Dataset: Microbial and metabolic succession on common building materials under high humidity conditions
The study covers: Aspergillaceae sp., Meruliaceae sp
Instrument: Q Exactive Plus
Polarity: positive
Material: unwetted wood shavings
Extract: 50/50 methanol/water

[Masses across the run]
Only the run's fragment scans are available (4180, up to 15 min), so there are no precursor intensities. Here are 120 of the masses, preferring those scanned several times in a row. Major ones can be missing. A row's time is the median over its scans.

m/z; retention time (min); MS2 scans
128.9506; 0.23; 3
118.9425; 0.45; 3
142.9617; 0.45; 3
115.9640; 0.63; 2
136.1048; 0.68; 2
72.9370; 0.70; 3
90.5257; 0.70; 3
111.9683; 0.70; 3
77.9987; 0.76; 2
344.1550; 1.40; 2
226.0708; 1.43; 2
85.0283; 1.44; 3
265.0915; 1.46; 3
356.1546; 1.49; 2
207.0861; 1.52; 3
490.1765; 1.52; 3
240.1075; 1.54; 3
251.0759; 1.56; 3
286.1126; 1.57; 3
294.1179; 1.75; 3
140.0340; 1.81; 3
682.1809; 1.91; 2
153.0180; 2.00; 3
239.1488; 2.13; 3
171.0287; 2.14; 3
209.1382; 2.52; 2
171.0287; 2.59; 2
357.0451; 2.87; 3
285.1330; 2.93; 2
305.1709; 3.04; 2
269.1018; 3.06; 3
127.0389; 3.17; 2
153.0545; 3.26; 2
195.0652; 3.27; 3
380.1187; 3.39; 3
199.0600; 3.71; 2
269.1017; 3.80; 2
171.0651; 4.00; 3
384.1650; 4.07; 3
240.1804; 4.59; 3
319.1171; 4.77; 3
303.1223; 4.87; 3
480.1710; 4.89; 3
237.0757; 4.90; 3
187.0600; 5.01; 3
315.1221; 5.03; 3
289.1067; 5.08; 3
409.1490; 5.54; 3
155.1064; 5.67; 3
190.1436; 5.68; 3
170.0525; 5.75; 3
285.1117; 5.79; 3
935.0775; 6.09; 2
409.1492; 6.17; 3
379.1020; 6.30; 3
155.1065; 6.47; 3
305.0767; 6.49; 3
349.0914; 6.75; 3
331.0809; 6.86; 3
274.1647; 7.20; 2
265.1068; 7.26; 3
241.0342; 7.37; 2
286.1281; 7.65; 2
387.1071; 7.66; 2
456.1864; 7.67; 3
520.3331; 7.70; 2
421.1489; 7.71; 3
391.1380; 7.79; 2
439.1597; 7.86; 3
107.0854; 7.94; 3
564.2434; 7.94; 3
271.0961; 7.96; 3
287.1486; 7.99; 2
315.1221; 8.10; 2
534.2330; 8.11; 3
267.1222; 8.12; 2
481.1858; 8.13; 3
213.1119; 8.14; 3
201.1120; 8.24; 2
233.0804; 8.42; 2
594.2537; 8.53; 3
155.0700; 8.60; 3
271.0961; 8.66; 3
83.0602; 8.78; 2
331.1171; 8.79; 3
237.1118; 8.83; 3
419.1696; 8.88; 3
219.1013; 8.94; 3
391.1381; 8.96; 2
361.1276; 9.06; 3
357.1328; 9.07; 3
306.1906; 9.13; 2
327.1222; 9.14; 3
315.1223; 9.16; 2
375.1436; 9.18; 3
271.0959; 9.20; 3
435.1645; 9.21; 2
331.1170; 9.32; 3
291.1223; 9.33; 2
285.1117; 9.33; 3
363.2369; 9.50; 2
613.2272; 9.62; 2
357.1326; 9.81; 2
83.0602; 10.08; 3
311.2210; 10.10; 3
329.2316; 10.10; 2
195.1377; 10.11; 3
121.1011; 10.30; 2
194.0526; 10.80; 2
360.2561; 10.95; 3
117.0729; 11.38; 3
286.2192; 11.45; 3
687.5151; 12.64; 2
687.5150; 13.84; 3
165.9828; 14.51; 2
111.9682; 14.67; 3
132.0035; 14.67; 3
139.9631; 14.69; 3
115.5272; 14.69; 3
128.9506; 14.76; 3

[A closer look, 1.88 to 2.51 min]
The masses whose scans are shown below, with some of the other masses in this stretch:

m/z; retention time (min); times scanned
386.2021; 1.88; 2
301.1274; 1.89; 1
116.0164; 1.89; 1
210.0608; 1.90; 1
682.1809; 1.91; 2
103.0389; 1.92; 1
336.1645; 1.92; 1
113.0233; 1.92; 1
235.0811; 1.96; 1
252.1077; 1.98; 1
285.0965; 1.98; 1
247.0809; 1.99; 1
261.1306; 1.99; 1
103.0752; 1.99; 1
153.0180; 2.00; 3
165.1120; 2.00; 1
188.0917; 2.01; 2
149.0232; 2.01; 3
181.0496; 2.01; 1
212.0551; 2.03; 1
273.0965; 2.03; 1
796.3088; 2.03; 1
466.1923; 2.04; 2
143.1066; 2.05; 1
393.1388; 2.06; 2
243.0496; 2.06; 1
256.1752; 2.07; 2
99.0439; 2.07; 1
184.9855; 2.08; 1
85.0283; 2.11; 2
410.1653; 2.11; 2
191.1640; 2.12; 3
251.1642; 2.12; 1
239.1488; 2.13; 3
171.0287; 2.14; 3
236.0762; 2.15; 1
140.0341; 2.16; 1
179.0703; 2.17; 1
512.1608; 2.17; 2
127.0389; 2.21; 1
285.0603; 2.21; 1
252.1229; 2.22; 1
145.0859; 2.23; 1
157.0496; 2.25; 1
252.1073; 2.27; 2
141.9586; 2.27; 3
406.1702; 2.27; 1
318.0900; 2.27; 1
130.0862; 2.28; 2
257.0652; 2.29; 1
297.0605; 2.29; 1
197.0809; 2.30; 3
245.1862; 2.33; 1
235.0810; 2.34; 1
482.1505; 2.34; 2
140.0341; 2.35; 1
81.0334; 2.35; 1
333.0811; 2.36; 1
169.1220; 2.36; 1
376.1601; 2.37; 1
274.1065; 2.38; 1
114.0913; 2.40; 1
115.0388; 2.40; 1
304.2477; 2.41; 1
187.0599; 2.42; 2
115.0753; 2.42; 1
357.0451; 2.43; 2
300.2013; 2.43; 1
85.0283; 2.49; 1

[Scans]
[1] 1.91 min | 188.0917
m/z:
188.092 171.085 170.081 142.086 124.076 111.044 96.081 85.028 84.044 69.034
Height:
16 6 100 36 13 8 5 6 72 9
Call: Likely formula C8H13NO4 ([M+H]+, ion C8H14NO4+). (p = 0.90). Likely class: Carboxylic acids and derivatives.
Structure candidates for C8H13NO4 [M+H]+, most likely first:
- 4-amino-5-oxo-5-prop-2-enoxypentanoic acid, C=CCOC(=O)C(N)CCC(=O)O: 9%
- 2-(prop-2-enylamino)pentanedioic acid, C=CCNC(CCC(=O)O)C(=O)O: 5%
- something else: 86%
Peak assignments:
- 188.092 C8H14NO4+ precursor
- 170.081 C8H12NO3+
- 142.086 C7H12NO2+
- 124.076 C7H10NO+
- 111.044 C6H7O2+
- 96.081 C6H10N+
- 85.028 C4H5O2+
- 84.044 C4H6NO+
- 69.034 C4H5O+

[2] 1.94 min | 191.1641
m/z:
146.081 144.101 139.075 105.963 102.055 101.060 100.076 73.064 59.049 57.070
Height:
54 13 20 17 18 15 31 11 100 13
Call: Tentative composition C10H23O3+. Some main peaks are unassigned, so the spectrum may be mixed.

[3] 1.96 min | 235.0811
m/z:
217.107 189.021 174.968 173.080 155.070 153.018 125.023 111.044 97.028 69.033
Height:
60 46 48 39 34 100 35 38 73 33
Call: Likely formula C9H14O7 ([M+H]+, ion C9H15O7+). (p = 0.76).
Peak assignments:
- 173.080 C8H13O4+
- 155.070 C8H11O3+
- 153.018 C7H5O4+
- 125.023 C6H5O3+
- 111.044 C6H7O2+
- 97.028 C5H5O2+
- 69.033 C4H5O+

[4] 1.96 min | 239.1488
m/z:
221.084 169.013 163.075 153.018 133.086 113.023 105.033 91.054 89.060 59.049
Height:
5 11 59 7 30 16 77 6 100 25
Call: Tentatively pentaethylene glycol, OCCOCCOCCOCCOCCO (C10H22O6, [M+H]+). (p = 0.52).
Structure candidates for C10H22O6 [M+H]+, most likely first:
- pentaethylene glycol, OCCOCCOCCOCCOCCO: 52%
- something else: 48%
Peak assignments:
- 133.086 C6H13O3+
- 113.023 C5H5O3+
- 105.033 C7H5O+
- 91.054 C7H7+
- 89.060 C4H9O2+
- 59.049 C3H7O+

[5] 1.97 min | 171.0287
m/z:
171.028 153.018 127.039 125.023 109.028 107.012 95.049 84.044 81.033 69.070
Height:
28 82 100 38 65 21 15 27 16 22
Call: Composition C7H7O5+; not identified further. (p = 1.00).
Peak assignments:
- 171.028 C7H7O5+ precursor
- 153.018 C7H5O4+
- 127.039 C6H7O3+
- 125.023 C6H5O3+
- 109.028 C6H5O2+
- 81.033 C5H5O+

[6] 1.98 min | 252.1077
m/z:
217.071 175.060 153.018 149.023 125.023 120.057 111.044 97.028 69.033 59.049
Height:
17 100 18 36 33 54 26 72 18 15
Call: Likely formula C9H14O7 ([M+NH4]+, ion C9H18NO7+). (p = 0.97).
Peak assignments:
- 217.071 C9H13O6+
- 175.060 C7H11O5+
- 153.018 C7H5O4+
- 149.023 C8H5O3+
- 125.023 C6H5O3+
- 120.057 C8H8O+•
- 111.044 C6H7O2+
- 97.028 C5H5O2+
- 69.033 C4H5O+
- 59.049 C3H7O+

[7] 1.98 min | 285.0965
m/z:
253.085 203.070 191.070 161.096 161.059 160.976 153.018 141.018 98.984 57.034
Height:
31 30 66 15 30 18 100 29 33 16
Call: Tentative composition C13H17O7+. (p = 0.64).
Structure candidates for C13H16O7 [M+H]+, most likely first:
- CCOC(=O)C=C1C(=O)OC2C1OC1OC(C)(C)OC12: 14%
- something else: 86%
Peak assignments:
- 203.070 C12H11O3+
- 191.070 C11H11O3+
- 161.096 C11H13O+
- 161.059 C10H9O2+
- 153.018 C7H5O4+
- 141.018 C6H5O4+
- 57.034 C3H5O+

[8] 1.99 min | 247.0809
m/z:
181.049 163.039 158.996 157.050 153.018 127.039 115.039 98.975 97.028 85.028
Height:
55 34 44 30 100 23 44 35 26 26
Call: Tentative composition C10H15O7+. (p = 0.83).
Peak assignments:
- 181.049 C9H9O4+
- 163.039 C9H7O3+
- 157.050 C7H9O4+
- 153.018 C7H5O4+
- 127.039 C6H7O3+
- 115.039 C5H7O3+
- 97.028 C5H5O2+
- 85.028 C4H5O2+

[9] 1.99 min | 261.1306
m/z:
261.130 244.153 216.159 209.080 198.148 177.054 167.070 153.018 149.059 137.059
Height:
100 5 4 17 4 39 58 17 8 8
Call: Composition C10H22NaO6+; not identified further. This ion alone may not settle the call.

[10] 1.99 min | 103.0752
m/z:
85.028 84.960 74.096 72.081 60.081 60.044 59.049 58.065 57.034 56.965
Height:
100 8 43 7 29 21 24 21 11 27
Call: Tentative composition C5H11O2+.

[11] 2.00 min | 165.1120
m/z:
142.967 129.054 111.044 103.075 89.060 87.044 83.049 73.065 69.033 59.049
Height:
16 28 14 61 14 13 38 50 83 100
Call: Likely formula C7H16O4 ([M+H]+, ion C7H17O4+). (p = 0.97).
Peak assignments:
- 103.075 C5H11O2+
- 89.060 C4H9O2+
- 87.044 C4H7O2+
- 83.049 C5H7O+
- 73.065 C4H9O+
- 69.033 C4H5O+
- 59.049 C3H7O+

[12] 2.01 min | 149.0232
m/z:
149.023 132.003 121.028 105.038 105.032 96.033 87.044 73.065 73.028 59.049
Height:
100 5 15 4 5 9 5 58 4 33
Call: Tentative composition C8H5O3+. This scan alone may not settle the call.

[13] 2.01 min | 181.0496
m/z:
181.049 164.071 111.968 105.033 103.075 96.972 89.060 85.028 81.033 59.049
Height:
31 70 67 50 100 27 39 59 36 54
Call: Tentative composition C9H9O4+.

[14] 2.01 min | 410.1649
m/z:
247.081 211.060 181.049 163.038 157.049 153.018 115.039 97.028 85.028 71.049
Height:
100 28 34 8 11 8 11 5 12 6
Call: Likely formula C16H24O11 ([M+NH4]+, ion C16H28NO11+). (p = 0.81).
Peak assignments:
- 247.081 C10H15O7+
- 211.060 C10H11O5+
- 181.049 C9H9O4+
- 163.038 C9H7O3+
- 157.049 C7H9O4+
- 153.018 C7H5O4+
- 115.039 C5H7O3+
- 97.028 C5H5O2+
- 85.028 C4H5O2+
- 71.049 C4H7O+

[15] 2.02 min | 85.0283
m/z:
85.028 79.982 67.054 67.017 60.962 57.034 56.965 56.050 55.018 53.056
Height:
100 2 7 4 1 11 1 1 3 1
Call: Composition C4H5O2+; not identified further. This scan alone may not settle the call.

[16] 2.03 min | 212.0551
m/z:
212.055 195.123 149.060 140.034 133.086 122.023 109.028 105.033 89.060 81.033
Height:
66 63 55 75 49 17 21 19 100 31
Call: Tentative composition C9H10NO5+.

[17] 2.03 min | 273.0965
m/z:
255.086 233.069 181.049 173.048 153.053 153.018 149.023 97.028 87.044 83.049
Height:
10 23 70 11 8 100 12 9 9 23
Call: Composition C12H17O7+; not identified further. (p = 0.93).
Structure candidates for C12H16O7 [M+H]+, most likely first:
- COc1cc(C(=O)OC(CO)CO)cc(OC)c1O: 7%
- COc1cc(C(=O)C(O)C(O)CO)cc(OC)c1O: 3%
- 2-(2-methoxyethoxy)ethyl 3,4,5-trihydroxybenzoate, COCCOCCOC(=O)c1cc(O)c(O)c(O)c1: 3%
- something else: 87%
Peak assignments:
- 255.086 C12H15O6+
- 181.049 C9H9O4+
- 153.018 C7H5O4+
- 149.023 C8H5O3+
- 97.028 C5H5O2+
- 87.044 C4H7O2+
- 83.049 C5H7O+

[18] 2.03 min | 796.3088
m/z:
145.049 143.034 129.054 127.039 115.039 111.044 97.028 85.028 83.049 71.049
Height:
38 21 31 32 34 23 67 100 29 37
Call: Likely formula C30H50O23 ([M+NH4]+, ion C30H54NO23+). (p = 0.85). Likely class: Organooxygen compounds.
Peak assignments:
- 145.049 C6H9O4+
- 143.034 C6H7O4+
- 129.054 C6H9O3+
- 127.039 C6H7O3+
- 115.039 C5H7O3+
- 111.044 C6H7O2+
- 97.028 C5H5O2+
- 85.028 C4H5O2+
- 83.049 C5H7O+
- 71.049 C4H7O+

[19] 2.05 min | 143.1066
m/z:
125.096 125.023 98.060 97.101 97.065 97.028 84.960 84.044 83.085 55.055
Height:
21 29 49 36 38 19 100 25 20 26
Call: Likely formula C8H14O2 ([M+H]+, ion C8H15O2+). (p = 0.88).
Peak assignments:
- 125.096 C8H13O+
- 97.101 C7H13+
- 97.065 C6H9O+
- 83.085 C6H11+
- 55.055 C4H7+

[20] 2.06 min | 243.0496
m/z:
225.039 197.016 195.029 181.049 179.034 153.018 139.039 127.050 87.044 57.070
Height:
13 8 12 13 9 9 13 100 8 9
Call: Mass differences fit H2O to 225.039. Fragments with one fitting formula: 139.039 C7H7O3+, 127.050 C5H7N2O2+, 87.044 C4H7O2+, 57.070 C4H9+. No formula scored well. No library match.

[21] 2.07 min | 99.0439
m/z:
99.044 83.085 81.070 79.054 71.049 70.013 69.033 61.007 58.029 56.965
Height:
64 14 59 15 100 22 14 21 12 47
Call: Tentative composition C5H7O2+. This scan alone may not settle the call.

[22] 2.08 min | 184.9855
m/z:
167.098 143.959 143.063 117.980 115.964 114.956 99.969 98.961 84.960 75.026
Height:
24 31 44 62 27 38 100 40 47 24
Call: Likely inorganic or metal-containing ion. (p = 0.80)

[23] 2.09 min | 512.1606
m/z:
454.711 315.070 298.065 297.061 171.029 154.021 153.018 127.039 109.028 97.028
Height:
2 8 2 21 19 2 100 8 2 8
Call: [M+NH4]+ of C19H26O15; a weak lead is 6-O-Galloylsucrose, O=C(OCC1OC(OC2(CO)OC(CO)C(O)C2O)C(O)C(O)C1O)c1cc(O)c(O)c(O)c1 or something close to it. (p = 0.53).
Structure candidates for C19H26O15 [M+NH4]+, most likely first:
- 6-O-Galloylsucrose, O=C(OCC1OC(OC2(CO)OC(CO)C(O)C2O)C(O)C(O)C1O)c1cc(O)c(O)c(O)c1: 25%
- 6a(2)-O-Galloylsucrose, O=C(OCC1OC(CO)(OC2OC(CO)C(O)C(O)C2O)C(O)C1O)c1cc(O)c(O)c(O)c1: 8%
- something else: 67%
Peak assignments:
- 315.070 C13H15O9+
- 171.029 C7H7O5+
- 153.018 C7H5O4+
- 127.039 C6H7O3+
- 97.028 C5H5O2+

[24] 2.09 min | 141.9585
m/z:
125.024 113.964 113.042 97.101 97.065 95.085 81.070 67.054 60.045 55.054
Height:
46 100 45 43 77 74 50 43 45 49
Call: Reads as iron adduct ion (FeC3H4NO2+). This scan alone may not settle the call. (p = 0.95)

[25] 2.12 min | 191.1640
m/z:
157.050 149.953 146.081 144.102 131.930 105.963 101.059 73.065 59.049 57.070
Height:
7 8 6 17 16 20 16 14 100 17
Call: Likely formula C10H22O3 ([M+H]+, ion C10H23O3+). (p = 0.91). Likely class: Organooxygen compounds.
Structure candidates for C10H22O3 [M+H]+, most likely first:
- 1-(1-butoxypropan-2-yloxy)propan-2-ol, CCCCOCC(C)OCC(C)O: 7%
- 3-(3-butoxypropoxy)propan-1-ol, CCCCOCCCOCCCO (in silico): 7%
- something else: 86%
Peak assignments:
- 101.059 C5H9O2+
- 73.065 C4H9O+
- 59.049 C3H7O+
- 57.070 C4H9+

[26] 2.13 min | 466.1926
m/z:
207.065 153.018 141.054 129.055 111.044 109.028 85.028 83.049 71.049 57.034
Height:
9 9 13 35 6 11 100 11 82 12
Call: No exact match. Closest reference: Hexopyranoside, 3,4-dimethoxyphenyl 6-O-(6-deoxy-alpha-L-mannopyranosyl)-, COc1ccc(OC2OC(COC3OC(C)C(O)C(O)C3O)C(O)C(O)C2O)cc1OC ([M+NH4]+ 480.2076), shifted by -14.0157 (-CH2). So [M+NH4]+ of C19H28O12. Reads as one CH2 fewer (demethylated form or lower homolog). The link is tentative.
Peak assignments:
- 207.065 C11H11O4+
- 141.054 C7H9O3+
- 129.055 C6H9O3+
- 111.044 C6H7O2+
- 109.028 C6H5O2+
- 85.028 C4H5O2+
- 83.049 C5H7O+
- 71.049 C4H7O+
- 57.034 C3H5O+

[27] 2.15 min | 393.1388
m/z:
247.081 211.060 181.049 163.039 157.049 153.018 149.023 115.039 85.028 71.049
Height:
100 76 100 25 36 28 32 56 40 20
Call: Appears at about the same time as scan 14, and the two masses fit one molecule, C16H24O11, as [M+NH4]+ there and [M+H]+ here. That would make the ion C16H25O11+.
Peak assignments:
- 247.081 C10H15O7+
- 211.060 C10H11O5+
- 181.049 C9H9O4+
- 163.039 C9H7O3+
- 157.049 C7H9O4+
- 153.018 C7H5O4+
- 149.023 C8H5O3+
- 115.039 C5H7O3+
- 85.028 C4H5O2+
- 71.049 C4H7O+

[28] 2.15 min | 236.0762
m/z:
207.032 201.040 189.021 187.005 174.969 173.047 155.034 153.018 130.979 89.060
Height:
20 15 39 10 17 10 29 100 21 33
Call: Likely formula C8H10O7 ([M+NH4]+, ion C8H14NO7+). (p = 0.98).
Peak assignments:
- 201.040 C8H9O6+
- 155.034 C7H7O4+
- 153.018 C7H5O4+
- 89.060 C4H9O2+

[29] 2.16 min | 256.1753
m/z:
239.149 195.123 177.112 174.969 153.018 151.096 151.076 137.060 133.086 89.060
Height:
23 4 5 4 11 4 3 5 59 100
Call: Elutes with scan 4, and together they fit one molecule, C10H22O6, as [M+H]+ there and [M+NH4]+ here. Likely pentaethylene glycol, OCCOCCOCCOCCOCCO (C10H22O6, [M+NH4]+). (p = 0.90). Likely class: Organooxygen compounds.
Structure candidates for C10H22O6 [M+NH4]+, most likely first:
- pentaethylene glycol, OCCOCCOCCOCCOCCO: 90%
- something else: 10%
Peak assignments:
- 239.149 C10H23O6+
- 195.123 C8H19O5+
- 177.112 C8H17O4+
- 137.060 C8H9O2+
- 133.086 C6H13O3+
- 89.060 C4H9O2+

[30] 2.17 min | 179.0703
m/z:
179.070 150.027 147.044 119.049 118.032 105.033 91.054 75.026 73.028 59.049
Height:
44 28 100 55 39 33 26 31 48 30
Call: Composition C10H11O3+; not identified further. (p = 1.00).
Peak assignments:
- 179.070 C10H11O3+ precursor
- 147.044 C9H7O2+
- 119.049 C8H7O+
- 105.033 C7H5O+
- 91.054 C7H7+
- 73.028 C3H5O2+
- 59.049 C3H7O+

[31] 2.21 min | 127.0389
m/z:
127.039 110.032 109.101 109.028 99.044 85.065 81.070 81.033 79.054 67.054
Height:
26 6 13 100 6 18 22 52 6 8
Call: Composition C6H7O3+; not identified further. May be an in-source fragment. (p = 1.00).
Peak assignments:
- 127.039 C6H7O3+ precursor
- 109.028 C6H5O2+
- 99.044 C5H7O2+
- 81.033 C5H5O+

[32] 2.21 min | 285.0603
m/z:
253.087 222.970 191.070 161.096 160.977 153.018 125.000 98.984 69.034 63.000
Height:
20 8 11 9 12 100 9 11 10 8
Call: Tentative composition C12H13O8+. This ion alone may not settle the call. (p = 0.62).
Peak assignments:
- 153.018 C7H5O4+
- 69.034 C4H5O+

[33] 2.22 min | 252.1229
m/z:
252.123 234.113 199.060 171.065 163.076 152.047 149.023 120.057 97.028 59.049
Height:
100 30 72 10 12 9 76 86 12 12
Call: Composition C13H18NO4+; not identified further. (p = 0.95).
Peak assignments:
- 252.123 C13H18NO4+ precursor
- 234.113 C13H16NO3+
- 171.065 C8H11O4+
- 163.076 C10H11O2+
- 152.047 C8H8O3+•
- 149.023 C8H5O3+
- 120.057 C8H8O+•
- 97.028 C5H5O2+
- 59.049 C3H7O+

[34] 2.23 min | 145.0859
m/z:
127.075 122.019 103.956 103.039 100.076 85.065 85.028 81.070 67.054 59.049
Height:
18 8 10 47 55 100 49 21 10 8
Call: Likely formula C7H12O3 ([M+H]+, ion C7H13O3+). (p = 0.95).
Peak assignments:
- 127.075 C7H11O2+
- 103.039 C4H7O3+
- 85.065 C5H9O+
- 85.028 C4H5O2+
- 81.070 C6H9+
- 67.054 C5H7+
- 59.049 C3H7O+

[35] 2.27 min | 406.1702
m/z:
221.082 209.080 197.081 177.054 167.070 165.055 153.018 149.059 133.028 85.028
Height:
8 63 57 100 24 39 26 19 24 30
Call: Likely formula C17H24O10 ([M+NH4]+, ion C17H28NO10+). (p = 0.98).
Structure candidates for C17H24O10 [M+NH4]+, most likely first:
- COc1cc(C2OC3C(OC2CO)OC(CO)C(O)C3O)cc(OC)c1O: 6%
- COc1ccc(C2OC3C(OC2CO)OC(CO)C(O)C3O)c(OC)c1O: 6%
- something else: 88%
Peak assignments:
- 221.082 C12H13O4+
- 209.080 C11H13O4+
- 197.081 C10H13O4+
- 177.054 C10H9O3+
- 167.070 C9H11O3+
- 165.055 C9H9O3+
- 153.018 C7H5O4+
- 149.059 C9H9O2+
- 133.028 C8H5O2+
- 85.028 C4H5O2+

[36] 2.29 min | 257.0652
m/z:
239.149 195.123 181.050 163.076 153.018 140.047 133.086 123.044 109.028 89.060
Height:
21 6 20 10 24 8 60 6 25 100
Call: Tentative composition C11H13O7+. (p = 0.51).
Peak assignments:
- 181.050 C9H9O4+
- 153.018 C7H5O4+
- 123.044 C7H7O2+
- 109.028 C6H5O2+
- 89.060 C4H9O2+

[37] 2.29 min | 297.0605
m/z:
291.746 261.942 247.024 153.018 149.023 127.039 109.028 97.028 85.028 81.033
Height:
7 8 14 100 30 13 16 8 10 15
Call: Tentative composition C13H13O8+. (p = 0.85).
Peak assignments:
- 247.024 C12H7O6+
- 153.018 C7H5O4+
- 149.023 C8H5O3+
- 127.039 C6H7O3+
- 109.028 C6H5O2+
- 97.028 C5H5O2+
- 85.028 C4H5O2+
- 81.033 C5H5O+

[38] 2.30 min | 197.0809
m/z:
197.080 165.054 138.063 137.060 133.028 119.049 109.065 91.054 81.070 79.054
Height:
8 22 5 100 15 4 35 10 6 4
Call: Level 3: related to the [M+H]+ ion of 2,6-Dimethoxy-4-methylphenol, COc1cc(C)cc(OC)c1O, with +CO (+27.9949 Da). That gives C10H12O4 ([M+H]+). Treat the relationship as a lead only.
Peak assignments:
- 197.080 C10H13O4+ precursor
- 165.054 C9H9O3+
- 137.060 C8H9O2+
- 119.049 C8H7O+
- 109.065 C7H9O+
- 91.054 C7H7+
- 81.070 C6H9+
- 79.054 C6H7+

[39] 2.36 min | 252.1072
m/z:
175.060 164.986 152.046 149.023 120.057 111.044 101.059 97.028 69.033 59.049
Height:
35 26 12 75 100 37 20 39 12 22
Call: Likely formula C9H14O7 ([M+NH4]+, ion C9H18NO7+). (p = 0.96).
Peak assignments:
- 175.060 C7H11O5+
- 152.046 C8H8O3+•
- 149.023 C8H5O3+
- 120.057 C8H8O+•
- 111.044 C6H7O2+
- 101.059 C5H9O2+
- 97.028 C5H5O2+
- 69.033 C4H5O+
- 59.049 C3H7O+

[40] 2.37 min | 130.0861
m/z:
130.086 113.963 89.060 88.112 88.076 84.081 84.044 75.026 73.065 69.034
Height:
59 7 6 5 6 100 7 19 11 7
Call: Likely formula C6H11NO2 ([M+H]+, ion C6H12NO2+). (p = 0.97).
Peak assignments:
- 130.086 C6H12NO2+ precursor
- 89.060 C4H9O2+
- 88.076 C4H10NO+
- 84.081 C5H10N+
- 84.044 C4H6NO+
- 73.065 C4H9O+
- 69.034 C4H5O+

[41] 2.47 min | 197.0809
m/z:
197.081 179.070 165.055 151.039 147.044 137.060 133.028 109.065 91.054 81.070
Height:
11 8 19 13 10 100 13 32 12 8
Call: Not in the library, but it fragments like 1-(2,4-dihydroxy-5-methylphenyl)-2-(4-methylphenoxy)ethanone (Cc1ccc(OCC(=O)c2cc(C)c(O)cc2O)cc1) offset by -76.0313 = -C6H4. Ion C10H13O4+, neutral C10H12O4. Treat the relationship as a lead only.
Peak assignments:
- 197.081 C10H13O4+ precursor
- 179.070 C10H11O3+
- 165.055 C9H9O3+
- 151.039 C8H7O3+
- 147.044 C9H7O2+
- 137.060 C8H9O2+
- 109.065 C7H9O+
- 91.054 C7H7+
- 81.070 C6H9+

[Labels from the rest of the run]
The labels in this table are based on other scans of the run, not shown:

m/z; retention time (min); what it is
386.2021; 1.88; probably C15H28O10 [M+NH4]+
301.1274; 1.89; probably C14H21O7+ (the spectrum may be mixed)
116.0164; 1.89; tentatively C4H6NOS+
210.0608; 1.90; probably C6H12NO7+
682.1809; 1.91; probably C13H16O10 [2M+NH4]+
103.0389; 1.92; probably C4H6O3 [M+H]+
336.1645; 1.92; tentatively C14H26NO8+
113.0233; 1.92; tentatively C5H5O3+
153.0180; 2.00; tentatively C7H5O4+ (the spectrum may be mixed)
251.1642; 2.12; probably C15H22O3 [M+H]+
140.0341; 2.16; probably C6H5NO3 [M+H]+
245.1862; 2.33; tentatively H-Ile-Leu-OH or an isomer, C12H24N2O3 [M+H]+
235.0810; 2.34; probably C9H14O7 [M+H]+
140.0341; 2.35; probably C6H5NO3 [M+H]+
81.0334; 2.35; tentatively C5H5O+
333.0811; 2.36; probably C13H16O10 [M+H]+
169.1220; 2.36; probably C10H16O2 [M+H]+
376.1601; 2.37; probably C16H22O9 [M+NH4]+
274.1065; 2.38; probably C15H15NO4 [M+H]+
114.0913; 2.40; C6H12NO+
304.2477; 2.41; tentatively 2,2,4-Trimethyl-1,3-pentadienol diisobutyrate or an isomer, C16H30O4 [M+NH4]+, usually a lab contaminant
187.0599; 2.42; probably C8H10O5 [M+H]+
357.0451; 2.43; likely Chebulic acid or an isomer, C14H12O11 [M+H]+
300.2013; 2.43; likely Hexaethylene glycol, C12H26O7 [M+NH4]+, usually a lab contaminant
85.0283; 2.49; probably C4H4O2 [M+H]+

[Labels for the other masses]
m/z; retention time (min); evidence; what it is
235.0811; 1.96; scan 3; probably C9H14O7 [M+H]+
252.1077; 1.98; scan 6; probably C9H14O7 [M+NH4]+
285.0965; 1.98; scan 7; tentatively C13H17O7+
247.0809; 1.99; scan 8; tentatively C10H15O7+
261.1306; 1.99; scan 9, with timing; probably [M+Na]+ of the molecule that gives 256.1752 (likely pentaethylene glycol), usually a lab contaminant
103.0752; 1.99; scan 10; tentatively C5H11O2+
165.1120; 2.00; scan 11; probably C7H16O4 [M+H]+
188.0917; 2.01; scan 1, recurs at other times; probably C8H13NO4 [M+H]+ (perhaps background, or a peak's tail)
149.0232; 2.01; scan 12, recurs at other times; tentatively C8H5O3+ (perhaps background, or a peak's tail)
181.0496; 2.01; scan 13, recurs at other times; tentatively C9H9O4+ (perhaps background, or a peak's tail)
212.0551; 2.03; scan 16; tentatively C9H10NO5+
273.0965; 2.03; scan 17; C12H17O7+
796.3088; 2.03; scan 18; probably C30H50O23 [M+NH4]+
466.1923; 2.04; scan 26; probably C19H28O12 [M+NH4]+
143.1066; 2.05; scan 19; probably C8H14O2 [M+H]+
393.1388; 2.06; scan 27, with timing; probably [M+H]+ of the molecule that gives 410.1653 (C16H24O11)
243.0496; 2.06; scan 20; unlabelled
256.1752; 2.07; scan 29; likely pentaethylene glycol, C10H22O6 [M+NH4]+, usually a lab contaminant
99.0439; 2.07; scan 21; tentatively C5H7O2+
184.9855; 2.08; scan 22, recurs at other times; probably an inorganic or metal-containing ion (perhaps background, or a peak's tail)
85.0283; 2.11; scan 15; probably C4H5O2+
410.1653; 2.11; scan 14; probably C16H24O11 [M+NH4]+
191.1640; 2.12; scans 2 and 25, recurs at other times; probably C10H22O3 [M+H]+ (perhaps background, or a peak's tail)
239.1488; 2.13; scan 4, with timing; probably [M+H]+ of the molecule that gives 256.1752 (likely pentaethylene glycol), usually a lab contaminant
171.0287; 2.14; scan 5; C7H7O5+
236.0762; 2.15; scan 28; probably C8H10O7 [M+NH4]+
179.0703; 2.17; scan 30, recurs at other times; C10H11O3+ (perhaps background, or a peak's tail)
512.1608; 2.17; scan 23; tentatively 6-O-Galloylsucrose or an isomer, C19H26O15 [M+NH4]+
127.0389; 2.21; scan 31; C6H7O3+
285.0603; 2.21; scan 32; tentatively C12H13O8+
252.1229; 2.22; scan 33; C13H18NO4+
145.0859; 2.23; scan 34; probably C7H12O3 [M+H]+
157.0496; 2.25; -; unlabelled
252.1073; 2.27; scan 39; probably C9H14O7 [M+NH4]+
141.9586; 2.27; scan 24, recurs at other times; probably an iron adduct ion (perhaps background, or a peak's tail)
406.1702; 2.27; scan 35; probably C17H24O10 [M+NH4]+
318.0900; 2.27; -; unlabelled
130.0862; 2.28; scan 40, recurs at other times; probably C6H11NO2 [M+H]+ (perhaps background, or a peak's tail)
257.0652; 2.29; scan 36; tentatively C11H13O7+
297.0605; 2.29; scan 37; tentatively C13H13O8+
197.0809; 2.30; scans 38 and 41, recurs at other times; probably C10H12O4 [M+H]+ (perhaps background, or a peak's tail)
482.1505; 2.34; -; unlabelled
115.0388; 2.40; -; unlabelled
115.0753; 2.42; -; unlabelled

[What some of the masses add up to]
- At 2.07 min, 3 masses probably come from one molecule, likely pentaethylene glycol (C10H22O6), usually a lab contaminant: 256.1752 [M+NH4]+, 239.1488 [M+H]+ and 261.1306 [M+Na]+.
- At 2.11 min, 2 masses probably come from one molecule, C16H24O11: 410.1653 [M+NH4]+ and 393.1388 [M+H]+.